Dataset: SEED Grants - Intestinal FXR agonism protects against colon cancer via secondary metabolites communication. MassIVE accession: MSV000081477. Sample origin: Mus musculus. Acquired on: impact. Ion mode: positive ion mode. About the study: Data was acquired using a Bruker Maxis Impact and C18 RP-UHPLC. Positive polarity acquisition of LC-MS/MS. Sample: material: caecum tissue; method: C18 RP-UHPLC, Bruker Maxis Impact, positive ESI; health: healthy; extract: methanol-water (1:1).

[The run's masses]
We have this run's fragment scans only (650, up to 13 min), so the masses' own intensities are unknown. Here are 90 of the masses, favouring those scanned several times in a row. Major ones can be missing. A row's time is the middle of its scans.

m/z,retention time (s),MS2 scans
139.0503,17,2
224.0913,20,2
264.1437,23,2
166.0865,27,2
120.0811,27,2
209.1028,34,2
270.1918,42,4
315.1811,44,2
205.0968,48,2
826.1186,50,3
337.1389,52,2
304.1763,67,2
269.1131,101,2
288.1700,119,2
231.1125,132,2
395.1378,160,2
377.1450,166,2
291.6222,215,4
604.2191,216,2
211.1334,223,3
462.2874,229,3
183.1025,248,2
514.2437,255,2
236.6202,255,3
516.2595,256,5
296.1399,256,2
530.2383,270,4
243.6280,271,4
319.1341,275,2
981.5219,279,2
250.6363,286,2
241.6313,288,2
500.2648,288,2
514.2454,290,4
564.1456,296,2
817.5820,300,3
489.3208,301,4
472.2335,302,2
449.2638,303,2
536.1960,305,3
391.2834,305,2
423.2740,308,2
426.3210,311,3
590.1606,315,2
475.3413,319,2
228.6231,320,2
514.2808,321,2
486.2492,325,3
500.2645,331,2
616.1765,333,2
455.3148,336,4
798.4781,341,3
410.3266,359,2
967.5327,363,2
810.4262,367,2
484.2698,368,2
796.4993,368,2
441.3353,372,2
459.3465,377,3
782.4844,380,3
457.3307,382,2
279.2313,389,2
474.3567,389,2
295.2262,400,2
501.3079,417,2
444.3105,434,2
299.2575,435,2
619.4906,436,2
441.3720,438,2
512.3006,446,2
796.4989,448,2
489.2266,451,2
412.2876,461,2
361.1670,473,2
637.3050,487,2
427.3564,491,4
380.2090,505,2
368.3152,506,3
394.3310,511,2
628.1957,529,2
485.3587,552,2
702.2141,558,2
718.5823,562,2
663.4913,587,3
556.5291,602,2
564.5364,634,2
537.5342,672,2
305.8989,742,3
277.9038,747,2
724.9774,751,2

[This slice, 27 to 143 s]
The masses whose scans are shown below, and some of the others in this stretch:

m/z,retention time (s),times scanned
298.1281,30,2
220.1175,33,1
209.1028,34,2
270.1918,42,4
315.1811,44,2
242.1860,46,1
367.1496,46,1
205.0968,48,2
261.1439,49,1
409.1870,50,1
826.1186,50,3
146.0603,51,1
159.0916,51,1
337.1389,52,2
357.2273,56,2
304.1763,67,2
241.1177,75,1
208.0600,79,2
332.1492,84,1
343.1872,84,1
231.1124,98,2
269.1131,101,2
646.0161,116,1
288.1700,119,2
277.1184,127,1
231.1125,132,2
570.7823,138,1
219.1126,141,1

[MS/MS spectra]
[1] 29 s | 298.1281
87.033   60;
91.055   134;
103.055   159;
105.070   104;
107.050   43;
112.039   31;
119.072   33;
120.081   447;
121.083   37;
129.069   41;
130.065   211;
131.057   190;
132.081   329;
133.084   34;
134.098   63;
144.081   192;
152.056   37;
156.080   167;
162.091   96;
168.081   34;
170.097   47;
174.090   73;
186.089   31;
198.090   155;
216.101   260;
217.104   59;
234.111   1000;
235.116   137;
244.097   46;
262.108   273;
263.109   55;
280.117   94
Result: C14H20NO6+; most likely C14H19NO6 as [M+H]+. No structure assigned. Estimated probability 0.99. Class: Carboxylic acids and derivatives.
Structure candidates for C14H19NO6 [M+H]+, most likely first: 0.28 O=C(O)C(Cc1ccccc1)NCC1(O)OCC(O)C1O; 0.05 O=CC(NC(Cc1ccccc1)C(=O)O)C(O)C(O)CO (in silico); 0.03 O=C(O)C(Cc1ccccc1)N=CC(O)C(O)C(O)CO (in silico); 0.64 not listed
Assigned peaks: 103.055 C8H7+; 105.070 C8H9+; 120.081 C8H10N+; 129.069 C10H9+; 130.065 C9H8N+; 132.081 C9H10N+; 144.081 C10H10N+; 162.091 C10H12NO+; 170.097 C12H12N+; 174.090 C11H12NO+; 244.097 C14H14NO3+ loss of 3 H2O; 262.108 C14H16NO4+ loss of 2 H2O

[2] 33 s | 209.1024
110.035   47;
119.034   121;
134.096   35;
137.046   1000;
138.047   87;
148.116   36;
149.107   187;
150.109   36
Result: C9H13N4O2+; most likely C9H12N4O2 as [M+H]+. No structure assigned. Estimated probability 0.87. Class: Imidazopyrimidines. A better scan would help confirm this.
Assigned peaks: 110.035 C4H4N3O+ loss of C5H9NO; 119.034 C5H3N4+ loss of C4H10O2; 137.046 C5H5N4O+ loss of C4H8O

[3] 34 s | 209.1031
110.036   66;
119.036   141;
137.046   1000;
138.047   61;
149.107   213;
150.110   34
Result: C9H13N4O2+; most likely C9H12N4O2 as [M+H]+. No structure assigned. Estimated probability 0.91. Class: Imidazopyrimidines.
Assigned peaks: 119.036 C5H3N4+ loss of C4H10O2; 137.046 C5H5N4O+ loss of C4H8O

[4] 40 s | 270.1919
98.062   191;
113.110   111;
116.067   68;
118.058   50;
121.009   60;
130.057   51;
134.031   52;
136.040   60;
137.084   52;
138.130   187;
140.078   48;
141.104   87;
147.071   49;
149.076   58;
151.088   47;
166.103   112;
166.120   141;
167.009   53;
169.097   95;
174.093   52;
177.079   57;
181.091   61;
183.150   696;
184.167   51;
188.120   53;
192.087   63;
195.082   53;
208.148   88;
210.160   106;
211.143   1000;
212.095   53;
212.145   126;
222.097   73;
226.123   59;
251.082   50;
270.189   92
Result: C12H24N5O2+; most likely C12H23N5O2 as [M+H]+. No structure assigned. Estimated probability 0.73.
Structure candidates for C12H23N5O2 [M+H]+, most likely first: 0.40 cyclo(L-Leu-Arg), CC(C)CC1NC(=O)C(CCCNC(=N)N)NC1=O; 0.05 CCC(C)C1NC(=O)C(CCCNC(=N)N)NC1=O (in silico); 0.55 not listed
Assigned peaks: 136.040 C7H6NO2+; 166.120 C8H14N4+•; 169.097 C8H13N2O2+; 183.150 C10H19N2O+ loss of C2H5N3O; 210.160 C11H20N3O+ loss of CH4N2O

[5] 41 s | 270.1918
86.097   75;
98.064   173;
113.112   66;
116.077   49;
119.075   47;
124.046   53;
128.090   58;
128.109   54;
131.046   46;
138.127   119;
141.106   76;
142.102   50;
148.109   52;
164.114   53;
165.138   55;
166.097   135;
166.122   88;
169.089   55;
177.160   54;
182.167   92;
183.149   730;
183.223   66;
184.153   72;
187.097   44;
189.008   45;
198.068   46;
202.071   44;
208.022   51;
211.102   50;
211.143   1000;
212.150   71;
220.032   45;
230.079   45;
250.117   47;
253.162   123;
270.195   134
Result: Tentatively cyclo(L-Leu-Arg), CC(C)CC1NC(=O)C(CCCNC(=N)N)NC1=O or a related isomer (C12H23N5O2, [M+H]+). Estimated probability 0.58. Class: Carboxylic acids and derivatives.
Assigned peaks: 86.097 C5H12N+; 138.127 C9H16N+; 165.138 C10H17N2+; 166.097 C8H12N3O+; 166.122 C10H16NO+; 177.160 C8H21N2O2+ loss of C4H3N3; 183.149 C10H19N2O+ loss of C2H5N3O; 211.143 C9H17N5O+•; 212.150 C9H18N5O+ loss of C3H6O; 270.195 C12H24N5O2+ (precursor)

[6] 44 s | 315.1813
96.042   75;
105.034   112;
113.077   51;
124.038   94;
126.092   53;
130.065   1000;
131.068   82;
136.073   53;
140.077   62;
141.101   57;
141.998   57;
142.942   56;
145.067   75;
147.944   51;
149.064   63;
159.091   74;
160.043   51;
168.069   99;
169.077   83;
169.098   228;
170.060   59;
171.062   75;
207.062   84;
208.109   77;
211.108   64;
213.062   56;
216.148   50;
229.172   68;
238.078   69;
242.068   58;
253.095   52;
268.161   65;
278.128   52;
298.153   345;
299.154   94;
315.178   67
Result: C17H23N4O2+; most likely C17H22N4O2 as [M+H]+. No structure assigned. Estimated probability 0.76.
Assigned peaks: 105.034 C7H5O+; 126.092 C7H12NO+; 130.065 C9H8N+; 141.101 C7H13N2O+; 159.091 C10H11N2+; 169.098 C8H13N2O2+; 170.060 C11H8NO+; 315.178 C17H23N4O2+ (precursor)

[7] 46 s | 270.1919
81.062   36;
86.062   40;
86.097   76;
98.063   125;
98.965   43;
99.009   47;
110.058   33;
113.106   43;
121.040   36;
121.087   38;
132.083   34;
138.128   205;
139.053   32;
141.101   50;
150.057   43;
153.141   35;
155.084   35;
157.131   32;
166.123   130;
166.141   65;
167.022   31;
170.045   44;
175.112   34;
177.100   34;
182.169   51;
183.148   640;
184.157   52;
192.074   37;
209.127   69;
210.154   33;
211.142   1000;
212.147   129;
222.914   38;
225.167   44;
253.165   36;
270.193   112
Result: Tentatively cyclo(L-Leu-Arg), CC(C)CC1NC(=O)C(CCCNC(=N)N)NC1=O or a related isomer (C12H23N5O2, [M+H]+). Estimated probability 0.51.
Structure candidates for C12H23N5O2 [M+H]+, most likely first: 0.44 cyclo(L-Leu-Arg), CC(C)CC1NC(=O)C(CCCNC(=N)N)NC1=O; 0.07 CCC(C)C1NC(=O)C(CCCNC(=N)N)NC1=O (in silico); 0.49 not listed
Assigned peaks: 86.097 C5H12N+; 138.128 C9H16N+; 166.123 C10H16NO+; 183.148 C10H19N2O+ loss of C2H5N3O; 211.142 C9H17N5O+•; 270.193 C12H24N5O2+ (precursor)

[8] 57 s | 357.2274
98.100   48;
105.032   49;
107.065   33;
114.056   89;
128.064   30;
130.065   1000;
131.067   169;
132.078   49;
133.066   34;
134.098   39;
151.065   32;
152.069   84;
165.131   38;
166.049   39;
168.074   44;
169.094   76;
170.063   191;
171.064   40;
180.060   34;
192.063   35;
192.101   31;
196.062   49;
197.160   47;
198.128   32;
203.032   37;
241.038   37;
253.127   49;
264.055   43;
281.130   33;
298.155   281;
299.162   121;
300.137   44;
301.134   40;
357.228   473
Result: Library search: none. Formula: undetermined. Neutral losses: C3H9N to 298.155. Low-mass fragments fit 130.065 C9H8N+. Possible markers: 130.065 (indole methylene).

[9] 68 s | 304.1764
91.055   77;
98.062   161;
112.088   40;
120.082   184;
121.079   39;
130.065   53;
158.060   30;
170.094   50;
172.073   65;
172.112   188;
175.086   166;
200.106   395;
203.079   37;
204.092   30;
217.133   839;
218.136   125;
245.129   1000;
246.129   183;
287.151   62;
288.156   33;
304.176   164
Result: [M+H]+ of C15H21N5O2; probably N=C(N)NCCCC1NC(=O)C(Cc2ccccc2)NC1=O or a near isomer. Estimated probability 0.78.
Assigned peaks: 91.055 C7H7+; 130.065 C9H8N+; 172.112 C12H14N+; 175.086 C10H11N2O+; 200.106 C11H12N4+•; 217.133 C13H17N2O+ loss of C2H5N3O; 245.129 C14H17N2O2+ loss of CH5N3; 287.151 C15H19N4O2+ loss of NH3; 304.176 C15H22N5O2+ (precursor)

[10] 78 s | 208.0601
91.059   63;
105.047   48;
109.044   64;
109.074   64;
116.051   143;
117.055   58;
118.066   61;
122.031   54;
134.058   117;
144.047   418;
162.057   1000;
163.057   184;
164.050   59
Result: The ion is C10H10NO4+. This ion alone may not settle the call.

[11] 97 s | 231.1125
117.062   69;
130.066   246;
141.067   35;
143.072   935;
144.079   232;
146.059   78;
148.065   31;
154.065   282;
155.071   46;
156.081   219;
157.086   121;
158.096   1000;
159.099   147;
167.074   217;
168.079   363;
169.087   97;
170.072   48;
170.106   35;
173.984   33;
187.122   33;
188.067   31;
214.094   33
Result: [M+H]+ of C13H14N2O2, probably Tetrahydroharman-3-carboxylic acid, CC1NC(C(=O)O)Cc2c1[nH]c1ccccc21. A better scan would help confirm this. Estimated probability 0.80.
Structure candidates for C13H14N2O2 [M+H]+, most likely first: 0.80 Tetrahydroharman-3-carboxylic acid, CC1NC(C(=O)O)Cc2c1[nH]c1ccccc21; 0.20 not listed
Assigned peaks: 130.066 C9H8N+ indolylmethyl (quinolinium); 143.072 C10H9N+•; 154.065 C11H8N+ loss of C2H7NO2; 156.081 C11H10N+ loss of C2H5NO2; 158.096 C11H12N+ loss of C2H3NO2; 167.074 C12H9N+•

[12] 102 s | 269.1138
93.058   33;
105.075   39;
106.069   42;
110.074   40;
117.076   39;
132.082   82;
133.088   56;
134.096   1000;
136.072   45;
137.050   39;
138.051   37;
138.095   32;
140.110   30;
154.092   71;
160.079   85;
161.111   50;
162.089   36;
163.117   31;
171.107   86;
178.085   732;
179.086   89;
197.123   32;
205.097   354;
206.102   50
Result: The ion is C12H17N2O5+. A better scan would help confirm this. Estimated probability 0.91.
Assigned peaks: 134.096 C9H12N+; 205.097 C11H13N2O2+ loss of CH2O2 + H2O

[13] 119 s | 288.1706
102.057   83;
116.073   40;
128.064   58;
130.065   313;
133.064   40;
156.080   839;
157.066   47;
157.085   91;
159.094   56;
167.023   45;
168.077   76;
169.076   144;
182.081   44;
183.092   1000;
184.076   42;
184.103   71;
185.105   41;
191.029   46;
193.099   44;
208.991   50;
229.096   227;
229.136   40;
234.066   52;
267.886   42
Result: C16H22N3O2+; most likely C16H21N3O2 as [M+H]+. No structure assigned. A better scan would help confirm this. Estimated probability 0.80.
Assigned peaks: 130.065 C9H8N+; 133.064 C9H9O+; 157.066 C11H9O+; 168.077 C7H10N3O2+; 169.076 C11H9N2+; 183.092 C12H11N2+; 184.076 C12H10NO+

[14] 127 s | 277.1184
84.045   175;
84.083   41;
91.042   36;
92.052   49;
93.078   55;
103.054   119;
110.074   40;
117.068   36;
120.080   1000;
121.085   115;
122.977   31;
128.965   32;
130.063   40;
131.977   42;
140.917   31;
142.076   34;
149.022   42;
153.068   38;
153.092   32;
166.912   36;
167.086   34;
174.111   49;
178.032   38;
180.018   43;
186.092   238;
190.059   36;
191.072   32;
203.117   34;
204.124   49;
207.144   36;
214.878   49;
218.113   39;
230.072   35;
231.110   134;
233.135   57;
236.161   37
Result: C14H17N2O4+; most likely C14H16N2O4 as [M+H]+. No structure assigned. Estimated probability 0.84.
Structure candidates for C14H18N2O5 [M+H-H2O]+, most likely first: 0.12 Glutamylphenylalanine, NC(CCC(=O)NC(Cc1ccccc1)C(=O)O)C(=O)O; 0.88 not listed
Assigned peaks: 84.045 C4H6NO+; 103.054 C8H7+; 120.080 C8H10N+; 186.092 C12H12NO+ loss of C2H5NO3

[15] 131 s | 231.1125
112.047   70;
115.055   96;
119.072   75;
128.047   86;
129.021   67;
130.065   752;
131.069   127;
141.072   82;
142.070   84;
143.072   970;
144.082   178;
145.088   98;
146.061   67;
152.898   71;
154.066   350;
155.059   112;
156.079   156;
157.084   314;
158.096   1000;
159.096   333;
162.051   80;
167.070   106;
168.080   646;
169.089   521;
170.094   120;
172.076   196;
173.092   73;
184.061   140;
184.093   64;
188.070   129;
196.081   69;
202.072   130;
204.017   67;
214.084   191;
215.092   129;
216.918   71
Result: [M+H]+ of C13H14N2O2, probably Tetrahydroharman-3-carboxylic acid, CC1NC(C(=O)O)Cc2c1[nH]c1ccccc21. A better scan would help confirm this. Estimated probability 0.80.
Structure candidates for C13H14N2O2 [M+H]+, most likely first: 0.80 Tetrahydroharman-3-carboxylic acid, CC1NC(C(=O)O)Cc2c1[nH]c1ccccc21; 0.20 not listed
Assigned peaks: 115.055 C9H7+; 130.065 C9H8N+ indolylmethyl (quinolinium); 143.072 C10H9N+•; 154.066 C11H8N+ loss of C2H7NO2; 158.096 C11H12N+ loss of C2H3NO2; 168.080 C12H10N+ loss of CH5NO2; 169.089 C12H11N+•; 172.076 C11H10NO+ loss of C2H5NO; 188.070 C11H10NO2+ loss of C2H5N

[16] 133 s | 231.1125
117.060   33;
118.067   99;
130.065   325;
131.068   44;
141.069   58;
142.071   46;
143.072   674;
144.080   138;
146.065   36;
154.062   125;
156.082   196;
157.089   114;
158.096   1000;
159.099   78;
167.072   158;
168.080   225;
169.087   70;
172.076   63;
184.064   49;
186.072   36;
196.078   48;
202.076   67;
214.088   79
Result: [M+H]+ of C13H14N2O2, probably Tetrahydroharman-3-carboxylic acid, CC1NC(C(=O)O)Cc2c1[nH]c1ccccc21. A better scan would help confirm this. Estimated probability 0.80.
Structure candidates for C13H14N2O2 [M+H]+, most likely first: 0.80 Tetrahydroharman-3-carboxylic acid, CC1NC(C(=O)O)Cc2c1[nH]c1ccccc21; 0.20 not listed
Assigned peaks: 130.065 C9H8N+ indolylmethyl (quinolinium); 141.069 C11H9+ loss of C2H6N2O2; 143.072 C10H9N+•; 156.082 C11H10N+ loss of C2H5NO2; 157.089 C11H11N+•; 158.096 C11H12N+ loss of C2H3NO2; 167.072 C12H9N+•; 168.080 C12H10N+ loss of CH5NO2; 172.076 C11H10NO+ loss of C2H5NO

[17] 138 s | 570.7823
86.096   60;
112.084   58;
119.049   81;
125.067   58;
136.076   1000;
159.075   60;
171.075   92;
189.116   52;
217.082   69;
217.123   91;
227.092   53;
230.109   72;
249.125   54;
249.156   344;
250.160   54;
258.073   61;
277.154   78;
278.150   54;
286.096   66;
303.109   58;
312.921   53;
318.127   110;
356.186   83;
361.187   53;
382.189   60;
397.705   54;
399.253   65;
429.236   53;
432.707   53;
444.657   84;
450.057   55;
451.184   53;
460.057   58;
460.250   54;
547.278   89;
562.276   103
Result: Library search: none. Formula: undetermined. Low-mass fragments fit 136.076 C8H10NO+, 86.096 C5H12N+. Possible markers: 136.076 (tyrosine immonium).

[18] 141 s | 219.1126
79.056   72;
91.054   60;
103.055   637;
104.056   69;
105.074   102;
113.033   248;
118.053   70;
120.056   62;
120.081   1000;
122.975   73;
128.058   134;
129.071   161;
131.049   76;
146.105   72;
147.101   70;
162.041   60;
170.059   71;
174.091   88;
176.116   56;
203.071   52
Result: The ion is C12H15N2O2+. A better scan would help confirm this.

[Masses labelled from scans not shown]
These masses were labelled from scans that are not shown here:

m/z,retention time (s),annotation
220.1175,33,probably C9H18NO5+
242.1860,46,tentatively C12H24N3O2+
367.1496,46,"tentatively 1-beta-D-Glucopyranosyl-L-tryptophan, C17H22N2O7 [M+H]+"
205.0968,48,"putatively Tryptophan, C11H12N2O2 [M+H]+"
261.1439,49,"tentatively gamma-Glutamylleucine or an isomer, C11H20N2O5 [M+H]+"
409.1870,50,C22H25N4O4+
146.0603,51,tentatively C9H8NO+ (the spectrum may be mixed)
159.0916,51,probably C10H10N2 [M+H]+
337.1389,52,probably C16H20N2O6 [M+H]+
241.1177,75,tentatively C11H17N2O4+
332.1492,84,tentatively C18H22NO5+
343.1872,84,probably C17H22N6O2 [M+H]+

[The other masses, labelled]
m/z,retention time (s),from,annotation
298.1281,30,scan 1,probably C14H19NO6 [M+H]+
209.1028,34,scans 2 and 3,probably C9H12N4O2 [M+H]+
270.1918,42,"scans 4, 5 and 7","tentatively cyclo(L-Leu-Arg) or an isomer, C12H23N5O2 [M+H]+"
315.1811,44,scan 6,probably C17H22N4O2 [M+H]+
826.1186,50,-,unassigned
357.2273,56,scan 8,unassigned
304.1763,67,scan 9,"likely N=C(N)NCCCC1NC(=O)C(Cc2ccccc2)NC1=O or an isomer, C15H21N5O2 [M+H]+"
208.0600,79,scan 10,probably C10H10NO4+
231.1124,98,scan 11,"likely Tetrahydroharman-3-carboxylic acid, C13H14N2O2 [M+H]+"
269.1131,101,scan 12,probably C12H17N2O5+
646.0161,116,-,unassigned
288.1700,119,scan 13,probably C16H21N3O2 [M+H]+
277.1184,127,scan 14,probably C14H16N2O4 [M+H]+
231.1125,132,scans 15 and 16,"likely Tetrahydroharman-3-carboxylic acid, C13H14N2O2 [M+H]+"
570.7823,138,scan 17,unassigned
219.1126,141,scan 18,probably C12H15N2O2+